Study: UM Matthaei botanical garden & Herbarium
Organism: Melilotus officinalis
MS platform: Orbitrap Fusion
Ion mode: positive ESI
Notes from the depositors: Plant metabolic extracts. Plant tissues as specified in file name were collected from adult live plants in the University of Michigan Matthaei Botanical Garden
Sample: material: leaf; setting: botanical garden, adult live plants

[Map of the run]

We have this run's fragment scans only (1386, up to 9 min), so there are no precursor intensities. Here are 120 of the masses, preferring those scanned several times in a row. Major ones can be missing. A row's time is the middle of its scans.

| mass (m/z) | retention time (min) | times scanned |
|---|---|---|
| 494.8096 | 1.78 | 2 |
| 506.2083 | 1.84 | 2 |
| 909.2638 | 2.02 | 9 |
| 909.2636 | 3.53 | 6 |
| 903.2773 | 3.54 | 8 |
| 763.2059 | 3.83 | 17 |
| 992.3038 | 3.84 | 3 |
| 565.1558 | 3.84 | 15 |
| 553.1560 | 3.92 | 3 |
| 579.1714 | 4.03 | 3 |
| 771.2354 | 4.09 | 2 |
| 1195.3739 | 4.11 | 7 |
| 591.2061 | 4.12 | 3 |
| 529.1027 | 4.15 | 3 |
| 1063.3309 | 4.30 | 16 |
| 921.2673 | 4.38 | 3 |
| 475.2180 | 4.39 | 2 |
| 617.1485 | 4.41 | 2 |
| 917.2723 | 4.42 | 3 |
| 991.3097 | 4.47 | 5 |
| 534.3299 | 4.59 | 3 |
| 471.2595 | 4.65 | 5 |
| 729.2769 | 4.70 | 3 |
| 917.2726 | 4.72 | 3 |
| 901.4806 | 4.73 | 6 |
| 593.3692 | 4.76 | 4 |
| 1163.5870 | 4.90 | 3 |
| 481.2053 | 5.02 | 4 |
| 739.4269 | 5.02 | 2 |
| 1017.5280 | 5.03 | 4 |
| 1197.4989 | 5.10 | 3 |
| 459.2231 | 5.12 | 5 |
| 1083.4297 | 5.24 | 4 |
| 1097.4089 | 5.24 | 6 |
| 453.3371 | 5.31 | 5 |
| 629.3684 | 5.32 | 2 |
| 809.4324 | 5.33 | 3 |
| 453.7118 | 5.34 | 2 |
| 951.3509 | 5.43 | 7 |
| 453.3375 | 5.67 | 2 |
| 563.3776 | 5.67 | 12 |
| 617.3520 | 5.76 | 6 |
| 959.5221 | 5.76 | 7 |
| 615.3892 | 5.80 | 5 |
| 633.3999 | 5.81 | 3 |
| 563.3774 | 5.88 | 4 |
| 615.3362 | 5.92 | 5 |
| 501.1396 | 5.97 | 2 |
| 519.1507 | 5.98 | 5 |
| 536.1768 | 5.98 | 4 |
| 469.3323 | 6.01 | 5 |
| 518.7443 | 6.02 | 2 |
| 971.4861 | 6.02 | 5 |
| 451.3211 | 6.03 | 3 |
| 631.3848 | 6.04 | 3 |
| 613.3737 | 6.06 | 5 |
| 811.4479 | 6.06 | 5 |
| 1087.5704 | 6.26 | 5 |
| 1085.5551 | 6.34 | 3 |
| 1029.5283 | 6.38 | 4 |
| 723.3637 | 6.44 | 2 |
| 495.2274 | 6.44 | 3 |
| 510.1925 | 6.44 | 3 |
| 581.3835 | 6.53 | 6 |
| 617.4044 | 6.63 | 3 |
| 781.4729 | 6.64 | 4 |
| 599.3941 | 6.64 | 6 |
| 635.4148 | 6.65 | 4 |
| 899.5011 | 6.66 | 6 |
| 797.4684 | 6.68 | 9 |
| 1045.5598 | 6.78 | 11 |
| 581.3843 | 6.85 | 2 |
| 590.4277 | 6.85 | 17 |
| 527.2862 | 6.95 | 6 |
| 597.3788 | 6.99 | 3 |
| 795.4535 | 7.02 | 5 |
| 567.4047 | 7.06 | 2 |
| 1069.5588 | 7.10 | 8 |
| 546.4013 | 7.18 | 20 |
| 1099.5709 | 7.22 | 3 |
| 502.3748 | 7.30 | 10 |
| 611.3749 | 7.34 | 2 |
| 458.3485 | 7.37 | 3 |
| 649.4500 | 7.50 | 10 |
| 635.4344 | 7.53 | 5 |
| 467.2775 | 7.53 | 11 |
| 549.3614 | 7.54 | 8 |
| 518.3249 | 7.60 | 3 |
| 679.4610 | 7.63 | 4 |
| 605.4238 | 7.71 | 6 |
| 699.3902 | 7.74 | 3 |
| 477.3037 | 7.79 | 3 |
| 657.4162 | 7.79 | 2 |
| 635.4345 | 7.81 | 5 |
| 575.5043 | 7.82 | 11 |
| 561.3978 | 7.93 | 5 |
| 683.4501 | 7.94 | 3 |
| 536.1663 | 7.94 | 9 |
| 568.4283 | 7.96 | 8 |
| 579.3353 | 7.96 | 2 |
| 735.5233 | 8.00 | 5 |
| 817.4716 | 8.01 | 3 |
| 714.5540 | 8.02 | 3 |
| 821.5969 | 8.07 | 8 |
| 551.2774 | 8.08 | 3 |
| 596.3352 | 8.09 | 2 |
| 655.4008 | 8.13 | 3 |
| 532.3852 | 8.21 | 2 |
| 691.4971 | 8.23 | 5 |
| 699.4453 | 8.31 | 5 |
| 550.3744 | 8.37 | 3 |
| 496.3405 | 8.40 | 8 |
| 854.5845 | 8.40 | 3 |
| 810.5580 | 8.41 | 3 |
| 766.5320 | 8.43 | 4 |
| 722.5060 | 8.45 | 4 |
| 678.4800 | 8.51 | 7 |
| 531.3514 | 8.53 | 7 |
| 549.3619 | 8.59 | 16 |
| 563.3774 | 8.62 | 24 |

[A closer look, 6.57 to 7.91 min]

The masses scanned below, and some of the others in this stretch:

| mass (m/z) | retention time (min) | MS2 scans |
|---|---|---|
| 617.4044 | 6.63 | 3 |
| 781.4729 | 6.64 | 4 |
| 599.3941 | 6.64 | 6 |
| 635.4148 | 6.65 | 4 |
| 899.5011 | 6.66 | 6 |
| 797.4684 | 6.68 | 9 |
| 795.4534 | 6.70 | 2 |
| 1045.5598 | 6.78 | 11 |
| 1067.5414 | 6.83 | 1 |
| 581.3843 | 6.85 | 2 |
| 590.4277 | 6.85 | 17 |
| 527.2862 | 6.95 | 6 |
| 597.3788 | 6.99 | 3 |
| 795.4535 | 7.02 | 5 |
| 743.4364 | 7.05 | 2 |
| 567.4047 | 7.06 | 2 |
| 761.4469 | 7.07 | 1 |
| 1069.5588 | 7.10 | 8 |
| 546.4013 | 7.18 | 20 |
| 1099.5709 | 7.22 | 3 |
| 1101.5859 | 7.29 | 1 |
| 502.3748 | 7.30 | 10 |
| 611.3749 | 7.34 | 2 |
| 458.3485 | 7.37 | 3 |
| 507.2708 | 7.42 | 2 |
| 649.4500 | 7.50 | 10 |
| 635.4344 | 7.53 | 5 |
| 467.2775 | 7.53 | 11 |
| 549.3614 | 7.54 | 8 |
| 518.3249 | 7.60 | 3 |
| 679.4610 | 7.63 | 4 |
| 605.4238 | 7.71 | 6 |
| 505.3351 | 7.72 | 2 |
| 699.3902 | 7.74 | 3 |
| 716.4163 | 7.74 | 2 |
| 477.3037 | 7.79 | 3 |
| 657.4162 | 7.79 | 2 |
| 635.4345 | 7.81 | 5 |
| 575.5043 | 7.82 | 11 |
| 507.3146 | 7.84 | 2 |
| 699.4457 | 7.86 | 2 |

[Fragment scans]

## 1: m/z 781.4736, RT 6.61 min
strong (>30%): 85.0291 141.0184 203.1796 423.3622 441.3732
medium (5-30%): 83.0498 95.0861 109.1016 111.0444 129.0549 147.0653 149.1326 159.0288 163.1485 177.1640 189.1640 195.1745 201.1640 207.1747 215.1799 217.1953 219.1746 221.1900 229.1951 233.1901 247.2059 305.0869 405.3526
C42H69O13+; most likely C42H68O13 as [M+H]+. No structure assigned. Likely class: Prenol lipids.
Assigned peaks: 83.0498: C5H7O+ | 85.0291: C4H5O2+ | 95.0861: C7H11+ | 109.1016: C8H13+ | 111.0444: C6H7O2+ | 129.0549: C6H9O3+ | 141.0184: C6H5O4+ | 147.0653: C6H11O4+ | 149.1326: C11H17+ | 159.0288: C6H7O5+ | 163.1485: C12H19+ | 177.1640: C13H21+ | 189.1640: C14H21+ | 195.1745: C13H23O+ | 201.1640: C15H21+ | 203.1796: C15H23+ | 207.1747: C14H23O+ | 215.1799: C16H23+ | 217.1953: C16H25+ | 219.1746: C15H23O+ | 221.1900: C15H25O+ | 229.1951: C17H25+ | 233.1901: C16H25O+ | 247.2059: C17H27O+ | 305.0869: C12H17O9+ | 405.3526: C30H45+ | 423.3622: C30H47O+ | 441.3732: C30H49O2+

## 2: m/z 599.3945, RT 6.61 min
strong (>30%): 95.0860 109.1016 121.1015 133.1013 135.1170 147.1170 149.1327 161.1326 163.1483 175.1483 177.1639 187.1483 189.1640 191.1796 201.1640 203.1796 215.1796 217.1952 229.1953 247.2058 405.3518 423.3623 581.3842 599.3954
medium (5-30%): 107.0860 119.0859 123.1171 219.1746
Ion formula C36H55O7+; adduct and structure open.
Assigned peaks: 95.0860: C7H11+ | 107.0860: C8H11+ | 109.1016: C8H13+ | 119.0859: C9H11+ | 121.1015: C9H13+ | 123.1171: C9H15+ | 133.1013: C10H13+ | 135.1170: C10H15+ | 147.1170: C11H15+ | 149.1327: C11H17+ | 161.1326: C12H17+ | 163.1483: C12H19+ | 175.1483: C13H19+ | 177.1639: C13H21+ | 187.1483: C14H19+ | 189.1640: C14H21+ | 191.1796: C14H23+ | 201.1640: C15H21+ | 203.1796: C15H23+ | 215.1796: C16H23+ | 217.1952: C16H25+ | 219.1746: C15H23O+ | 229.1953: C17H25+ | 247.2058: C17H27O+ | 405.3518: C30H45+ (C6H10O7 lost) | 423.3623: C30H47O+ (C6H8O6 lost) | 581.3842: C36H53O6+ (H2O lost) | 599.3954: precursor

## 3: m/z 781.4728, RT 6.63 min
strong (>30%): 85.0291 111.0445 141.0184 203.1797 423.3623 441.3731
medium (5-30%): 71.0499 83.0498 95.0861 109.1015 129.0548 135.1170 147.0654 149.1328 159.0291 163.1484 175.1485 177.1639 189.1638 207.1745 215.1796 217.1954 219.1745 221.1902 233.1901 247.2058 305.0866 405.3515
C42H69O13+; most likely C42H68O13 as [M+H]+. No structure assigned. Likely class: Prenol lipids.
Assigned peaks: 71.0499: C4H7O+ | 83.0498: C5H7O+ | 85.0291: C4H5O2+ | 95.0861: C7H11+ | 109.1015: C8H13+ | 111.0445: C6H7O2+ | 129.0548: C6H9O3+ | 135.1170: C10H15+ | 141.0184: C6H5O4+ | 147.0654: C6H11O4+ | 149.1328: C11H17+ | 159.0291: C6H7O5+ | 163.1484: C12H19+ | 175.1485: C13H19+ | 177.1639: C13H21+ | 189.1638: C14H21+ | 203.1797: C15H23+ | 207.1745: C14H23O+ | 215.1796: C16H23+ | 217.1954: C16H25+ | 219.1745: C15H23O+ | 221.1902: C15H25O+ | 233.1901: C16H25O+ | 247.2058: C17H27O+ | 305.0866: C12H17O9+ | 405.3515: C30H45+ | 423.3623: C30H47O+ | 441.3731: C30H49O2+

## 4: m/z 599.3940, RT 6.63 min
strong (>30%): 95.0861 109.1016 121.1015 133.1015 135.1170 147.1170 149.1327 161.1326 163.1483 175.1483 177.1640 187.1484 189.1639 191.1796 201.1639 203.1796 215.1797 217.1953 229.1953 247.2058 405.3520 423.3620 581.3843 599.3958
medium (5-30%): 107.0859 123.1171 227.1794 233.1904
Ion formula C36H55O7+; adduct and structure open.
Assigned peaks: 95.0861: C7H11+ | 107.0859: C8H11+ | 109.1016: C8H13+ | 121.1015: C9H13+ | 123.1171: C9H15+ | 133.1015: C10H13+ | 135.1170: C10H15+ | 147.1170: C11H15+ | 149.1327: C11H17+ | 161.1326: C12H17+ | 163.1483: C12H19+ | 175.1483: C13H19+ | 177.1640: C13H21+ | 187.1484: C14H19+ | 189.1639: C14H21+ | 191.1796: C14H23+ | 201.1639: C15H21+ | 203.1796: C15H23+ | 215.1797: C16H23+ | 217.1953: C16H25+ | 227.1794: C17H23+ | 229.1953: C17H25+ | 233.1904: C16H25O+ | 247.2058: C17H27O+ | 405.3520: C30H45+ (C6H10O7 lost) | 423.3620: C30H47O+ (C6H8O6 lost) | 581.3843: C36H53O6+ (H2O lost) | 599.3958: precursor

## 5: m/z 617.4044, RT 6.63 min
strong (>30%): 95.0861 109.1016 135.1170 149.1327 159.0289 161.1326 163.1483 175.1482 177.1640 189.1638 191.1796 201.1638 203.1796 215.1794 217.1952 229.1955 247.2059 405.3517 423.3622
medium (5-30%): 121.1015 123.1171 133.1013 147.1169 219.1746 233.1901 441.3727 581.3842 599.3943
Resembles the [M+H]+ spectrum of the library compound (CC(=O)OCC1(C)C(OC(C)=O)CCC2(C)CC3CCC4C(=CC(=O)C5C(C)(C)C(OC(C)=O)CCC45C)CC3(C)CC21, m/z 599.3942); the precursor differs by +H2O. Ion formula C36H57O8+. Probably water added: a hydrated form, or a less dehydrated ion of the same compound; the site is not known. The link is tentative.
Assigned peaks: 95.0861: C7H11+ | 109.1016: C8H13+ | 121.1015: C9H13+ | 123.1171: C9H15+ | 133.1013: C10H13+ | 135.1170: C10H15+ | 147.1169: C11H15+ | 149.1327: C11H17+ | 159.0289: C6H7O5+ | 161.1326: C12H17+ | 163.1483: C12H19+ | 175.1482: C13H19+ | 177.1640: C13H21+ | 189.1638: C14H21+ | 191.1796: C14H23+ | 201.1638: C15H21+ | 203.1796: C15H23+ | 215.1794: C16H23+ | 217.1952: C16H25+ | 219.1746: C15H23O+ | 229.1955: C17H25+ | 233.1901: C16H25O+ | 247.2059: C17H27O+ | 405.3517: C30H45+ | 423.3622: C30H47O+ (C6H10O7 lost) | 441.3727: C30H49O2+ (C6H8O6 lost) | 581.3842: C36H53O6+ (2 H2O lost) | 599.3943: C36H55O7+ (H2O lost)

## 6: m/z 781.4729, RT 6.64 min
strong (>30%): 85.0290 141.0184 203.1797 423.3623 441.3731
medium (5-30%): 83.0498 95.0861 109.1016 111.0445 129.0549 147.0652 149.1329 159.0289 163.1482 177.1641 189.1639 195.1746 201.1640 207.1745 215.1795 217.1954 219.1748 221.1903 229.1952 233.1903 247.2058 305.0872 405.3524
C42H69O13+; most likely C42H68O13 as [M+H]+. No structure assigned. Likely class: Prenol lipids.
Assigned peaks: 83.0498: C5H7O+ | 85.0290: C4H5O2+ | 95.0861: C7H11+ | 109.1016: C8H13+ | 111.0445: C6H7O2+ | 129.0549: C6H9O3+ | 141.0184: C6H5O4+ | 147.0652: C6H11O4+ | 149.1329: C11H17+ | 159.0289: C6H7O5+ | 163.1482: C12H19+ | 177.1641: C13H21+ | 189.1639: C14H21+ | 195.1746: C13H23O+ | 201.1640: C15H21+ | 203.1797: C15H23+ | 207.1745: C14H23O+ | 215.1795: C16H23+ | 217.1954: C16H25+ | 219.1748: C15H23O+ | 221.1903: C15H25O+ | 229.1952: C17H25+ | 233.1903: C16H25O+ | 247.2058: C17H27O+ | 305.0872: C12H17O9+ | 405.3524: C30H45+ | 423.3623: C30H47O+ | 441.3731: C30H49O2+

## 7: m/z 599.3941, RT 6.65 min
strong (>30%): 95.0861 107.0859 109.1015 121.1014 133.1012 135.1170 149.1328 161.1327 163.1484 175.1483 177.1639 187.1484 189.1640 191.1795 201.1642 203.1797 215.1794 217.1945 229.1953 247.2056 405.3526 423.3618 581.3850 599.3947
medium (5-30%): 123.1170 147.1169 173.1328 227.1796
Ion formula C36H55O7+; adduct and structure open.
Assigned peaks: 95.0861: C7H11+ | 107.0859: C8H11+ | 109.1015: C8H13+ | 121.1014: C9H13+ | 123.1170: C9H15+ | 133.1012: C10H13+ | 135.1170: C10H15+ | 147.1169: C11H15+ | 149.1328: C11H17+ | 161.1327: C12H17+ | 163.1484: C12H19+ | 173.1328: C13H17+ | 175.1483: C13H19+ | 177.1639: C13H21+ | 187.1484: C14H19+ | 189.1640: C14H21+ | 191.1795: C14H23+ | 201.1642: C15H21+ | 203.1797: C15H23+ | 215.1794: C16H23+ | 227.1796: C17H23+ | 229.1953: C17H25+ | 247.2056: C17H27O+ | 405.3526: C30H45+ (C6H10O7 lost) | 423.3618: C30H47O+ (C6H8O6 lost) | 581.3850: C36H53O6+ (H2O lost) | 599.3947: precursor

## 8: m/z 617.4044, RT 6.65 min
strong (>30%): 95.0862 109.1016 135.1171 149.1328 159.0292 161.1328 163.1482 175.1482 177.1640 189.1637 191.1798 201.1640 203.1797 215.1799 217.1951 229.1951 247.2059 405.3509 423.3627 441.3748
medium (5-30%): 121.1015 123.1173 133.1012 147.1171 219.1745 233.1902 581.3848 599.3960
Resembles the [M+H]+ spectrum of a known compound (CC(=O)OCC1(C)C(OC(C)=O)CCC2(C)CC3CCC4C(=CC(=O)C5C(C)(C)C(OC(C)=O)CCC45C)CC3(C)CC21, m/z 599.3942); the precursor differs by +H2O. That gives C36H57O8+. Most simply water added: a hydrated form, or a less dehydrated ion of the same compound, position undetermined. Treat the relationship as a lead only.
Assigned peaks: 95.0862: C7H11+ | 109.1016: C8H13+ | 121.1015: C9H13+ | 123.1173: C9H15+ | 133.1012: C10H13+ | 135.1171: C10H15+ | 147.1171: C11H15+ | 149.1328: C11H17+ | 159.0292: C6H7O5+ | 161.1328: C12H17+ | 163.1482: C12H19+ | 175.1482: C13H19+ | 177.1640: C13H21+ | 189.1637: C14H21+ | 191.1798: C14H23+ | 201.1640: C15H21+ | 203.1797: C15H23+ | 215.1799: C16H23+ | 217.1951: C16H25+ | 219.1745: C15H23O+ | 229.1951: C17H25+ | 233.1902: C16H25O+ | 247.2059: C17H27O+ | 423.3627: C30H47O+ (C6H10O7 lost) | 441.3748: C30H49O2+ (C6H8O6 lost) | 581.3848: C36H53O6+ (2 H2O lost) | 599.3960: C36H55O7+ (H2O lost)

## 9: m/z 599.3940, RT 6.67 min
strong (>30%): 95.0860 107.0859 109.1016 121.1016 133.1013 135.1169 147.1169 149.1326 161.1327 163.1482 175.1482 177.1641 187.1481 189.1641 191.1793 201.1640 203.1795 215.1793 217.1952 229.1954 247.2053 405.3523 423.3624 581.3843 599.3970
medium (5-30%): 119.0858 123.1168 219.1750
Ion formula C36H55O7+; adduct and structure open.
Assigned peaks: 95.0860: C7H11+ | 107.0859: C8H11+ | 109.1016: C8H13+ | 119.0858: C9H11+ | 121.1016: C9H13+ | 123.1168: C9H15+ | 133.1013: C10H13+ | 135.1169: C10H15+ | 147.1169: C11H15+ | 149.1326: C11H17+ | 161.1327: C12H17+ | 163.1482: C12H19+ | 175.1482: C13H19+ | 177.1641: C13H21+ | 187.1481: C14H19+ | 189.1641: C14H21+ | 191.1793: C14H23+ | 201.1640: C15H21+ | 203.1795: C15H23+ | 215.1793: C16H23+ | 217.1952: C16H25+ | 219.1750: C15H23O+ | 229.1954: C17H25+ | 247.2053: C17H27O+ | 405.3523: C30H45+ (C6H10O7 lost) | 423.3624: C30H47O+ (C6H8O6 lost) | 581.3843: C36H53O6+ (H2O lost) | 599.3970: precursor

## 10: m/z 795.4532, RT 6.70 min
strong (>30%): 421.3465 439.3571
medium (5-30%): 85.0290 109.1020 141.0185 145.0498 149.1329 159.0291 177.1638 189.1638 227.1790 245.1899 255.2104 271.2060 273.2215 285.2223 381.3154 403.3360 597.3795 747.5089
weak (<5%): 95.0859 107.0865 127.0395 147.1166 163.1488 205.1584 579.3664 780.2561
Ion formula C42H67O14+; adduct and structure open.
Assigned peaks: 85.0290: C4H5O2+ | 95.0859: C7H11+ | 109.1020: C8H13+ | 127.0395: C6H7O3+ | 141.0185: C6H5O4+ | 145.0498: C6H9O4+ | 147.1166: C11H15+ | 149.1329: C11H17+ | 159.0291: C6H7O5+ | 177.1638: C13H21+ | 189.1638: C14H21+ | 205.1584: C14H21O+ | 227.1790: C17H23+ | 245.1899: C17H25O+ | 255.2104: C19H27+ | 271.2060: C19H27O+ | 273.2215: C19H29O+ | 285.2223: C20H29O+ | 381.3154: C27H41O+ | 403.3360: C30H43+ | 421.3465: C30H45O+ | 439.3571: C30H47O2+ | 597.3795: C36H53O7+ (C6H14O7 lost)

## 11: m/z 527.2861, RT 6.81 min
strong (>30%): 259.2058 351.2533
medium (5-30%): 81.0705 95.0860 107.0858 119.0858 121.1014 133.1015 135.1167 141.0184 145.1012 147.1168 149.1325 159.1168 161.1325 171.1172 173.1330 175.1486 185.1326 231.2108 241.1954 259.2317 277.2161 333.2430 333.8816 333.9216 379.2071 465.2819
Ion formula C27H43O10+; adduct and structure open.
Assigned peaks: 81.0705: C6H9+ | 95.0860: C7H11+ | 107.0858: C8H11+ | 119.0858: C9H11+ | 121.1014: C9H13+ | 133.1015: C10H13+ | 135.1167: C10H15+ | 141.0184: C6H5O4+ | 145.1012: C11H13+ | 147.1168: C11H15+ | 149.1325: C11H17+ | 159.1168: C12H15+ | 161.1325: C12H17+ | 171.1172: C13H15+ | 173.1330: C13H17+ | 175.1486: C13H19+ | 185.1326: C14H17+ | 231.2108: C17H27+ | 241.1954: C18H25+ | 259.2058: C18H27O+ | 277.2161: C18H29O2+ | 333.2430: C21H33O3+ (C6H10O7 lost) | 351.2533: C21H35O4+ (C6H8O6 lost)

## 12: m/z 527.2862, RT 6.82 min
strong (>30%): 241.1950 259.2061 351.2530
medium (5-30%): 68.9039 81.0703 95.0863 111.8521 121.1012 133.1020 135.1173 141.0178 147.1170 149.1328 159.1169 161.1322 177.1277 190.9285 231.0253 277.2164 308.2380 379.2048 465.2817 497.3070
Ion formula C27H43O10+; adduct and structure open.
Assigned peaks: 81.0703: C6H9+ | 95.0863: C7H11+ | 121.1012: C9H13+ | 133.1020: C10H13+ | 135.1173: C10H15+ | 141.0178: C6H5O4+ | 147.1170: C11H15+ | 149.1328: C11H17+ | 159.1169: C12H15+ | 161.1322: C12H17+ | 177.1277: C12H17O+ | 241.1950: C18H25+ | 259.2061: C18H27O+ | 277.2164: C18H29O2+ | 351.2530: C21H35O4+ (C6H8O6 lost)

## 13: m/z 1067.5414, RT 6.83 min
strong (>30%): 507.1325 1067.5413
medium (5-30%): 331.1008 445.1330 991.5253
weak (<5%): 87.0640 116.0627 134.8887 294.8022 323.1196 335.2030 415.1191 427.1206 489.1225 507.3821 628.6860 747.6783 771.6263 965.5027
C52H84NaO21+; most likely C52H84O21 as [M+Na]+. No structure assigned.
Assigned peaks: 331.1008: C12H20NaO9+ | 415.1191: C25H19O6+ | 445.1330: C17H26NaO12+ | 489.1225: C18H26NaO14+ | 507.1325: C18H28NaO15+ | 507.3821: C32H52NaO3+ | 1067.5413: precursor

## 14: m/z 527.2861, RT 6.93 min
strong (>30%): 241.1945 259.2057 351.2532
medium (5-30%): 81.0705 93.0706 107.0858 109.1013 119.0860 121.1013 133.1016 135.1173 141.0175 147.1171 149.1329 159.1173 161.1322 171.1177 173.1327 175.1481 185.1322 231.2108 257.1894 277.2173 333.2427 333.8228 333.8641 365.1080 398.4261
Ion formula C27H43O10+; adduct and structure open.
Assigned peaks: 81.0705: C6H9+ | 93.0706: C7H9+ | 107.0858: C8H11+ | 109.1013: C8H13+ | 119.0860: C9H11+ | 121.1013: C9H13+ | 133.1016: C10H13+ | 135.1173: C10H15+ | 147.1171: C11H15+ | 149.1329: C11H17+ | 159.1173: C12H15+ | 161.1322: C12H17+ | 171.1177: C13H15+ | 173.1327: C13H17+ | 175.1481: C13H19+ | 185.1322: C14H17+ | 231.2108: C17H27+ | 259.2057: C18H27O+ | 277.2173: C18H29O2+ | 333.2427: C21H33O3+ (C6H10O7 lost) | 351.2532: C21H35O4+ (C6H8O6 lost)

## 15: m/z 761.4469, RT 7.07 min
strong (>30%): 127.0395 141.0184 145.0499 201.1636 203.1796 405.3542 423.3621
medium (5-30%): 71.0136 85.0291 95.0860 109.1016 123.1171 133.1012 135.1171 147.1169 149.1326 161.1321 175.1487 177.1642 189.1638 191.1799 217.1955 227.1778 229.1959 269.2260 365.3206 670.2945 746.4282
Best ion formula, uncertain: C42H65O12+.
Assigned peaks: 71.0136: C3H3O2+ | 85.0291: C4H5O2+ | 95.0860: C7H11+ | 109.1016: C8H13+ | 123.1171: C9H15+ | 127.0395: C6H7O3+ | 133.1012: C10H13+ | 135.1171: C10H15+ | 141.0184: C6H5O4+ | 145.0499: C6H9O4+ | 147.1169: C11H15+ | 149.1326: C11H17+ | 161.1321: C12H17+ | 175.1487: C13H19+ | 177.1642: C13H21+ | 189.1638: C14H21+ | 191.1799: C14H23+ | 201.1636: C15H21+ | 203.1796: C15H23+ | 217.1955: C16H25+ | 229.1959: C17H25+ | 269.2260: C20H29+ | 365.3206: C27H41+ | 423.3621: C30H47O+

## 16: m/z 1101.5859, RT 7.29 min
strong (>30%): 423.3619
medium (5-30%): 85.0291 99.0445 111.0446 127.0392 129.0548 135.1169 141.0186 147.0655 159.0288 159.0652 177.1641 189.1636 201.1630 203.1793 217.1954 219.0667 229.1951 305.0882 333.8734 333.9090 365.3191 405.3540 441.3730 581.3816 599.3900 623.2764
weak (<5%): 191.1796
Best ion formula, uncertain: C55H89O22+.
Assigned peaks: 85.0291: C4H5O2+ | 99.0445: C5H7O2+ | 111.0446: C6H7O2+ | 127.0392: C6H7O3+ | 129.0548: C6H9O3+ | 135.1169: C10H15+ | 141.0186: C6H5O4+ | 147.0655: C6H11O4+ | 159.0288: C6H7O5+ | 159.0652: C7H11O4+ | 177.1641: C13H21+ | 189.1636: C14H21+ | 191.1796: C14H23+ | 203.1793: C15H23+ | 217.1954: C16H25+ | 219.0667: C12H11O4+ | 229.1951: C17H25+ | 305.0882: C12H17O9+ | 423.3619: C30H47O+ | 441.3730: C30H49O2+ | 623.2764: C24H47O18+
Candidates for C55H88O22 [M+H]+, with the chance of each: 0.19 Ciwujianoside D1, CC(=O)OCC1OC(OCC2OC(OC(=O)C34CCC(C)(C)CC3C3=CCC5C6(C)CCC(OC7OCC(O)C(O)C7O)C(C)(C)C6CCC5(C)C3(C)CC4)C(O)C(O)C2O)C(O)C(O)C1OC1OC(C)C(O)C(O)C1O | 0.07 COC1C(O)C(CO)OC(OC2C(O)COC(OC3C(C)OC(OC4C(OC5CCC6(C)C7CCC89C(=O)OC(C)(CC(CC(C)C)OC(C)=O)C8CCC9(C)C7=CCC6C5(C)C)OCC(O)C4O)C(O)C3O)C2O)C1O | 0.74 none of these

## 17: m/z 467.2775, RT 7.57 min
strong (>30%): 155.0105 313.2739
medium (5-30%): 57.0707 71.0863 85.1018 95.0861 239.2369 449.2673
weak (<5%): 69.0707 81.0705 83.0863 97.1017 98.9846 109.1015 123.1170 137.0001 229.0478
Best ion formula, uncertain: C22H44O8P+. Likely class: Glycerophospholipids.
Assigned peaks: 57.0707: C4H9+ | 71.0863: C5H11+ | 81.0705: C6H9+ | 83.0863: C6H11+ | 85.1018: C6H13+ | 95.0861: C7H11+ | 109.1015: C8H13+ | 155.0105: C3H8O5P+ | 239.2369: C16H31O+ | 313.2739: C19H37O3+ (C3H7O5P lost) | 449.2673: C22H42O7P+ (H2O lost)

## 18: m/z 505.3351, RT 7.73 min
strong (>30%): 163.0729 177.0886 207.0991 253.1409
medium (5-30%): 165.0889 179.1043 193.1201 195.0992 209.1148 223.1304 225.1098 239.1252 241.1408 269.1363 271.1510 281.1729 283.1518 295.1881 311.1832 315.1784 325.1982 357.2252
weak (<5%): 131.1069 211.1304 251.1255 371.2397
Best ion formula, uncertain: C22H45N6O7+.
Assigned peaks: 163.0729: C6H7N6+ | 165.0889: C6H9N6+ | 177.0886: C7H9N6+ | 179.1043: C7H11N6+ | 193.1201: C8H13N6+ | 195.0992: C7H11N6O+ | 207.0991: C8H11N6O+ | 209.1148: C8H13N6O+ | 225.1098: C8H13N6O2+ | 269.1363: C10H17N6O3+ | 315.1784: C12H23N6O4+ (C10H22O3 lost) | 325.1982: C13H29N2O7+ (C9H16N4 lost) | 357.2252: C15H29N6O4+ (C7H16O3 lost)

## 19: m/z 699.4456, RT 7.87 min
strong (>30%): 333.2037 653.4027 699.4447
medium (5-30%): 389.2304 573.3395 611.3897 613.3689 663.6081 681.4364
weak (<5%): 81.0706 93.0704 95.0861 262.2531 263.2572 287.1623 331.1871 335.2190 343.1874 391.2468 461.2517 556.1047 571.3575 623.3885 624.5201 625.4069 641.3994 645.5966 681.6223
Best ion formula, uncertain: C39H64NaO9+. This scan alone may not settle the call.
Assigned peaks: 333.2037: C18H30NaO4+ | 389.2304: C21H34NaO5+ | 573.3395: C31H50NaO8+ (C8H14O lost) | 653.4027: C37H58NaO8+ (C2H6O lost) | 681.4364: C39H62NaO8+ (H2O lost) | 699.4447: precursor

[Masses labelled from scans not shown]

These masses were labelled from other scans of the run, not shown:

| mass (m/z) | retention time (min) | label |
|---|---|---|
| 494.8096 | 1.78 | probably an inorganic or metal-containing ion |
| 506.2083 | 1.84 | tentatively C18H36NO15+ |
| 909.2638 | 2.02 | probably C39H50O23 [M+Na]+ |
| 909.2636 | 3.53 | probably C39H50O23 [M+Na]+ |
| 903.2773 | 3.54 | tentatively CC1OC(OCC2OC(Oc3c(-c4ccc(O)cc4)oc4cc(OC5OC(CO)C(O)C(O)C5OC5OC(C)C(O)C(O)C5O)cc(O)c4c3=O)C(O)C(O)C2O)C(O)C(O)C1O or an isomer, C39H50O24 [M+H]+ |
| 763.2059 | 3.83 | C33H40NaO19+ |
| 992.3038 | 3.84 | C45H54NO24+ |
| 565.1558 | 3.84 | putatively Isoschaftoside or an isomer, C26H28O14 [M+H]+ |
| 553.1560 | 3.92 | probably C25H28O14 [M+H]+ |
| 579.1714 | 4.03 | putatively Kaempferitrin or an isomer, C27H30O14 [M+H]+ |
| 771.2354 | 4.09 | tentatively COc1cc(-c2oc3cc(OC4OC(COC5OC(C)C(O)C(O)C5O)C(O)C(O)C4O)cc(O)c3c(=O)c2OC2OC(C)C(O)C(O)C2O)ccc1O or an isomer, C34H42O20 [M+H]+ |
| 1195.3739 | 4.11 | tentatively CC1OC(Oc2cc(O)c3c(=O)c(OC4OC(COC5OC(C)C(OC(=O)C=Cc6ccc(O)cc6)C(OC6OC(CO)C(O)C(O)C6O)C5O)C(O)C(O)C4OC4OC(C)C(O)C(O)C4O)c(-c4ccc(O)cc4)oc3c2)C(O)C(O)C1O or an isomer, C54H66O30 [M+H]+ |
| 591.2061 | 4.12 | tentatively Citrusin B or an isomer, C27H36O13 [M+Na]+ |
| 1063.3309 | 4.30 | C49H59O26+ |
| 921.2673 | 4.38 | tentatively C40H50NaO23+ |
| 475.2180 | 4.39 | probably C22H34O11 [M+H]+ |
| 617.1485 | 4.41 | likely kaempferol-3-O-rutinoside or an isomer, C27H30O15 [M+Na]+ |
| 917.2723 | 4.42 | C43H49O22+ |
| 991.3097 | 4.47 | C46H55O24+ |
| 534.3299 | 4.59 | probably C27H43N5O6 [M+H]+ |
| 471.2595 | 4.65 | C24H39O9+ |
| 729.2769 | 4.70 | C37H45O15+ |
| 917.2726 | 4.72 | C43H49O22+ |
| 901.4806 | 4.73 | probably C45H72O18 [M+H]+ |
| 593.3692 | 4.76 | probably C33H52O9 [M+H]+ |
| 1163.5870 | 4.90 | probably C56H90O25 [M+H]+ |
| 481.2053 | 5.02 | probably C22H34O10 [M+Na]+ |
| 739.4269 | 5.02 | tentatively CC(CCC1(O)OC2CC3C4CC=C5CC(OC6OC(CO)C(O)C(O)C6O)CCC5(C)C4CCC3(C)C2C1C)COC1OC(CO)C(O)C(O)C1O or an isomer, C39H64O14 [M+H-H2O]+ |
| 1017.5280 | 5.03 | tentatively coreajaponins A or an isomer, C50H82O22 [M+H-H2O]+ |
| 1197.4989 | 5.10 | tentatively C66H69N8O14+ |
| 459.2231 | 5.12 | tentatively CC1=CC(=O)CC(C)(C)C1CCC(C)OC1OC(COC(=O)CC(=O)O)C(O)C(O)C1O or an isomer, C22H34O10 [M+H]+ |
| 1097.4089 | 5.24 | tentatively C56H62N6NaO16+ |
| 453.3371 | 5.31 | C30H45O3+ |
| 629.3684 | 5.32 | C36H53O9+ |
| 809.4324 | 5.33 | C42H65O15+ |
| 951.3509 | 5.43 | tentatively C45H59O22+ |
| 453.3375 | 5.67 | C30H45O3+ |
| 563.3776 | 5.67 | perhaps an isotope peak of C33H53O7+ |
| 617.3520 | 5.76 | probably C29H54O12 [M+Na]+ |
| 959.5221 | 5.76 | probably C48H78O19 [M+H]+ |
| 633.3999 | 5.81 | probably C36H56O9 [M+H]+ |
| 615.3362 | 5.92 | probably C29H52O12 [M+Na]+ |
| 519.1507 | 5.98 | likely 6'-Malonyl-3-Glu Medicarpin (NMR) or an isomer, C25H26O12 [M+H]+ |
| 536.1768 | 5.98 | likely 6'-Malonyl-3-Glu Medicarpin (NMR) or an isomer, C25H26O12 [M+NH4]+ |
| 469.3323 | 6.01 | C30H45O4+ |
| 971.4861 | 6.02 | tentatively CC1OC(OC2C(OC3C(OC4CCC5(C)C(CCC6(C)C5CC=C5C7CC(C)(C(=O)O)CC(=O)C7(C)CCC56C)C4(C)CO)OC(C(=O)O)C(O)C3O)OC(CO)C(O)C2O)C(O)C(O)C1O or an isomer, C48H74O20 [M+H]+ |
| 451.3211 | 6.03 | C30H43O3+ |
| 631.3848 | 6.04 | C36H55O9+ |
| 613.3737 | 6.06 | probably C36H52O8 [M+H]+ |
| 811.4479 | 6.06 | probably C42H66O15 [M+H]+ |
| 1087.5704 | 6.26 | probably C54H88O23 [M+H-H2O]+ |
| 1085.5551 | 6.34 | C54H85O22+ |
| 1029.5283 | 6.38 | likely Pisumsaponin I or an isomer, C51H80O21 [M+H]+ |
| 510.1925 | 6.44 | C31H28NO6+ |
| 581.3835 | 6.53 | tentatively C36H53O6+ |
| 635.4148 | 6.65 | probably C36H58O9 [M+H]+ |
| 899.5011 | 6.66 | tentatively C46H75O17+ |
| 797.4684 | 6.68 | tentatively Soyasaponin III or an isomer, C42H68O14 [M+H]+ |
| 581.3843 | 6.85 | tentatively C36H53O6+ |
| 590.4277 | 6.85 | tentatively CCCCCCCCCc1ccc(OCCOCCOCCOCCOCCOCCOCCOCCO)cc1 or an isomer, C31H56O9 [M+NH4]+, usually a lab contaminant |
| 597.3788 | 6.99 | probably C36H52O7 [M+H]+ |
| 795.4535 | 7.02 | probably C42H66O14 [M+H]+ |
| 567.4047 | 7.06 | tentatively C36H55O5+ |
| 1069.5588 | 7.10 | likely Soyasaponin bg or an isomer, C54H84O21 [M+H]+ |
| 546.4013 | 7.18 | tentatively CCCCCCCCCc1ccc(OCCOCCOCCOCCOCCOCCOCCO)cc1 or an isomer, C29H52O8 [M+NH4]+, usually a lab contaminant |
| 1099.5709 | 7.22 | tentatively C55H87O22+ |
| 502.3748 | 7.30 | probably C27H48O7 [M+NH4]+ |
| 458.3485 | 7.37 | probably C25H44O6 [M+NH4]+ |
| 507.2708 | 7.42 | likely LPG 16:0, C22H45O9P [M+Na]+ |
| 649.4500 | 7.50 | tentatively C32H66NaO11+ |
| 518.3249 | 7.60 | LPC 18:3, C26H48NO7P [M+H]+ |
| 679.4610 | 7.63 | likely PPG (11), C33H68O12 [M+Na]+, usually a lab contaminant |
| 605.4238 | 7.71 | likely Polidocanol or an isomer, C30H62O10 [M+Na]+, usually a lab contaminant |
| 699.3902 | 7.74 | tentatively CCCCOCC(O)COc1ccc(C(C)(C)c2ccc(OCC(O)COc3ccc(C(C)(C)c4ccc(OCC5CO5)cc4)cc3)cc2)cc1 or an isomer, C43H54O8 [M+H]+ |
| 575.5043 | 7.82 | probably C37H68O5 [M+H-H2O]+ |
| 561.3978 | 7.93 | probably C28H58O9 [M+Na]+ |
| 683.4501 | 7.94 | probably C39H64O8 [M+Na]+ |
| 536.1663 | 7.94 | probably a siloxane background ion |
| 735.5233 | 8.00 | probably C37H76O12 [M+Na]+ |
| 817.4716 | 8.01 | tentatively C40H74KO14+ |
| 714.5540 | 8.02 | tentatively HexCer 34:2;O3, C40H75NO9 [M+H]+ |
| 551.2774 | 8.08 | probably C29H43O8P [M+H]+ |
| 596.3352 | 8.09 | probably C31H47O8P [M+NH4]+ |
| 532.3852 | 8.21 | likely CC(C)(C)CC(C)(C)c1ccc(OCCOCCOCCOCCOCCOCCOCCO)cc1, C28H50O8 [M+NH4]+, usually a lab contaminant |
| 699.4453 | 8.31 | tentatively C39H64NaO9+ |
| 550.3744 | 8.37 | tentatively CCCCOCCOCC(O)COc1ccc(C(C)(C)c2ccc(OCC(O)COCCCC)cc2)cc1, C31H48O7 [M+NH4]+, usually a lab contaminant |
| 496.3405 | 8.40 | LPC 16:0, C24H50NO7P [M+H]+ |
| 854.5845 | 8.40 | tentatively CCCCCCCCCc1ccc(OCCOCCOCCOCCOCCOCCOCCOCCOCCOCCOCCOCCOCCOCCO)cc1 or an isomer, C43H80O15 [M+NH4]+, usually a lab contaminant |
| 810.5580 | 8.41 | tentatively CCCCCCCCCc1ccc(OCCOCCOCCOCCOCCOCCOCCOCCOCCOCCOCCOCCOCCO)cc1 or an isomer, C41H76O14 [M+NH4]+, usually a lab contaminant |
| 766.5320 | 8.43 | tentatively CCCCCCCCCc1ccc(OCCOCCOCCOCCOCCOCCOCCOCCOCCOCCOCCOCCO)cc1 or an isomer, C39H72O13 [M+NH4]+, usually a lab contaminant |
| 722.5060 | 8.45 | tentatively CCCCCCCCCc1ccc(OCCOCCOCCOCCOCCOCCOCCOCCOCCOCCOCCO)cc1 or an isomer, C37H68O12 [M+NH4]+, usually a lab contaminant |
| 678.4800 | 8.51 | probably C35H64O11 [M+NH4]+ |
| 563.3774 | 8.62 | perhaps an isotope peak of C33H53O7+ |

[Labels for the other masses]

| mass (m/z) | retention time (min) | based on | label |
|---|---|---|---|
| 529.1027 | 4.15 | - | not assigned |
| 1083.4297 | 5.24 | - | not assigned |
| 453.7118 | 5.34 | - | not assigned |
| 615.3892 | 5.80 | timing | probably [M+H-H2O]+ of the molecule that gives 633.3999 (C36H56O9) |
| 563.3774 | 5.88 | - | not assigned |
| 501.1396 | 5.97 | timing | probably [M+H-H2O]+ of the molecule that gives 519.1507 (likely 6'-Malonyl-3-Glu Medicarpin (NMR) or an isomer) |
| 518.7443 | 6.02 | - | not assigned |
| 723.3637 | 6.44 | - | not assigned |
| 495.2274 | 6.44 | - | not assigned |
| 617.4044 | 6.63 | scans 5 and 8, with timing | probably [M+H-H2O]+ of the molecule that gives 635.4148 (C36H58O9) |
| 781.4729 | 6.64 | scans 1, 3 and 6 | probably C42H68O13 [M+H]+ |
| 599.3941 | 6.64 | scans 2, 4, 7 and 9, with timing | probably [M+H-2H2O]+ of the molecule that gives 635.4148 (C36H58O9) |
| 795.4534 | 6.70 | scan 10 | C42H67O14+ |
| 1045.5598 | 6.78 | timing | probably [M+H]+ of the molecule that gives 1067.5414 (C52H84O21) |
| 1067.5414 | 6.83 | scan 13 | probably C52H84O21 [M+Na]+ |
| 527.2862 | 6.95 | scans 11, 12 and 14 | C27H43O10+ |
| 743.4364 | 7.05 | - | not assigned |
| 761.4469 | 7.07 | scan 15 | tentatively C42H65O12+ |
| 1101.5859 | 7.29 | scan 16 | tentatively C55H89O22+ |
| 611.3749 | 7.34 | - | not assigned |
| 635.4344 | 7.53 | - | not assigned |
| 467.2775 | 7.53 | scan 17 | tentatively C22H44O8P+ |
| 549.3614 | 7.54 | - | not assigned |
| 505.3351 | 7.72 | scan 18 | tentatively C22H45N6O7+ |
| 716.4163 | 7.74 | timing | probably [M+NH4]+ of the molecule that gives 699.3902 (C43H54O8) |
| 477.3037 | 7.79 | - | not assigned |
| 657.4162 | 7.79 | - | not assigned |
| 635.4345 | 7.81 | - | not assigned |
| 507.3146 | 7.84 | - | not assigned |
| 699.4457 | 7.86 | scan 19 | tentatively C39H64NaO9+ |
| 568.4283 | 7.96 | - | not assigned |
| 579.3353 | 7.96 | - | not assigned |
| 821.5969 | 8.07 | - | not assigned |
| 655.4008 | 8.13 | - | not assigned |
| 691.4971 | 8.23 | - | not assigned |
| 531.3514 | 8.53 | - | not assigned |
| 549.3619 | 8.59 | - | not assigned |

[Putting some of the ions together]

- At 5.81 min, 2 masses probably come from one molecule, C36H56O9: 633.3999 [M+H]+ and 615.3892 [M+H-H2O]+.
- At 5.98 min, 2 masses probably come from one molecule, likely 6'-Malonyl-3-Glu Medicarpin (NMR) or an isomer (C25H26O12): 519.1507 [M+H]+ and 501.1396 [M+H-H2O]+.
- At 6.65 min, 3 masses probably come from one molecule, C36H58O9: 635.4148 [M+H]+, 617.4044 [M+H-H2O]+ and 599.3941 [M+H-2H2O]+.
- At 6.83 min, 2 masses probably come from one molecule, C52H84O21: 1067.5414 [M+Na]+ and 1045.5598 [M+H]+.
- At 7.74 min, 2 masses probably come from one molecule, tentatively CCCCOCC(O)COc1ccc(C(C)(C)c2ccc(OCC(O)COc3ccc(C(C)(C)c4ccc(OCC5CO5)cc4)cc3)cc2)cc1 or an isomer (C43H54O8): 699.3902 [M+H]+ and 716.4163 [M+NH4]+.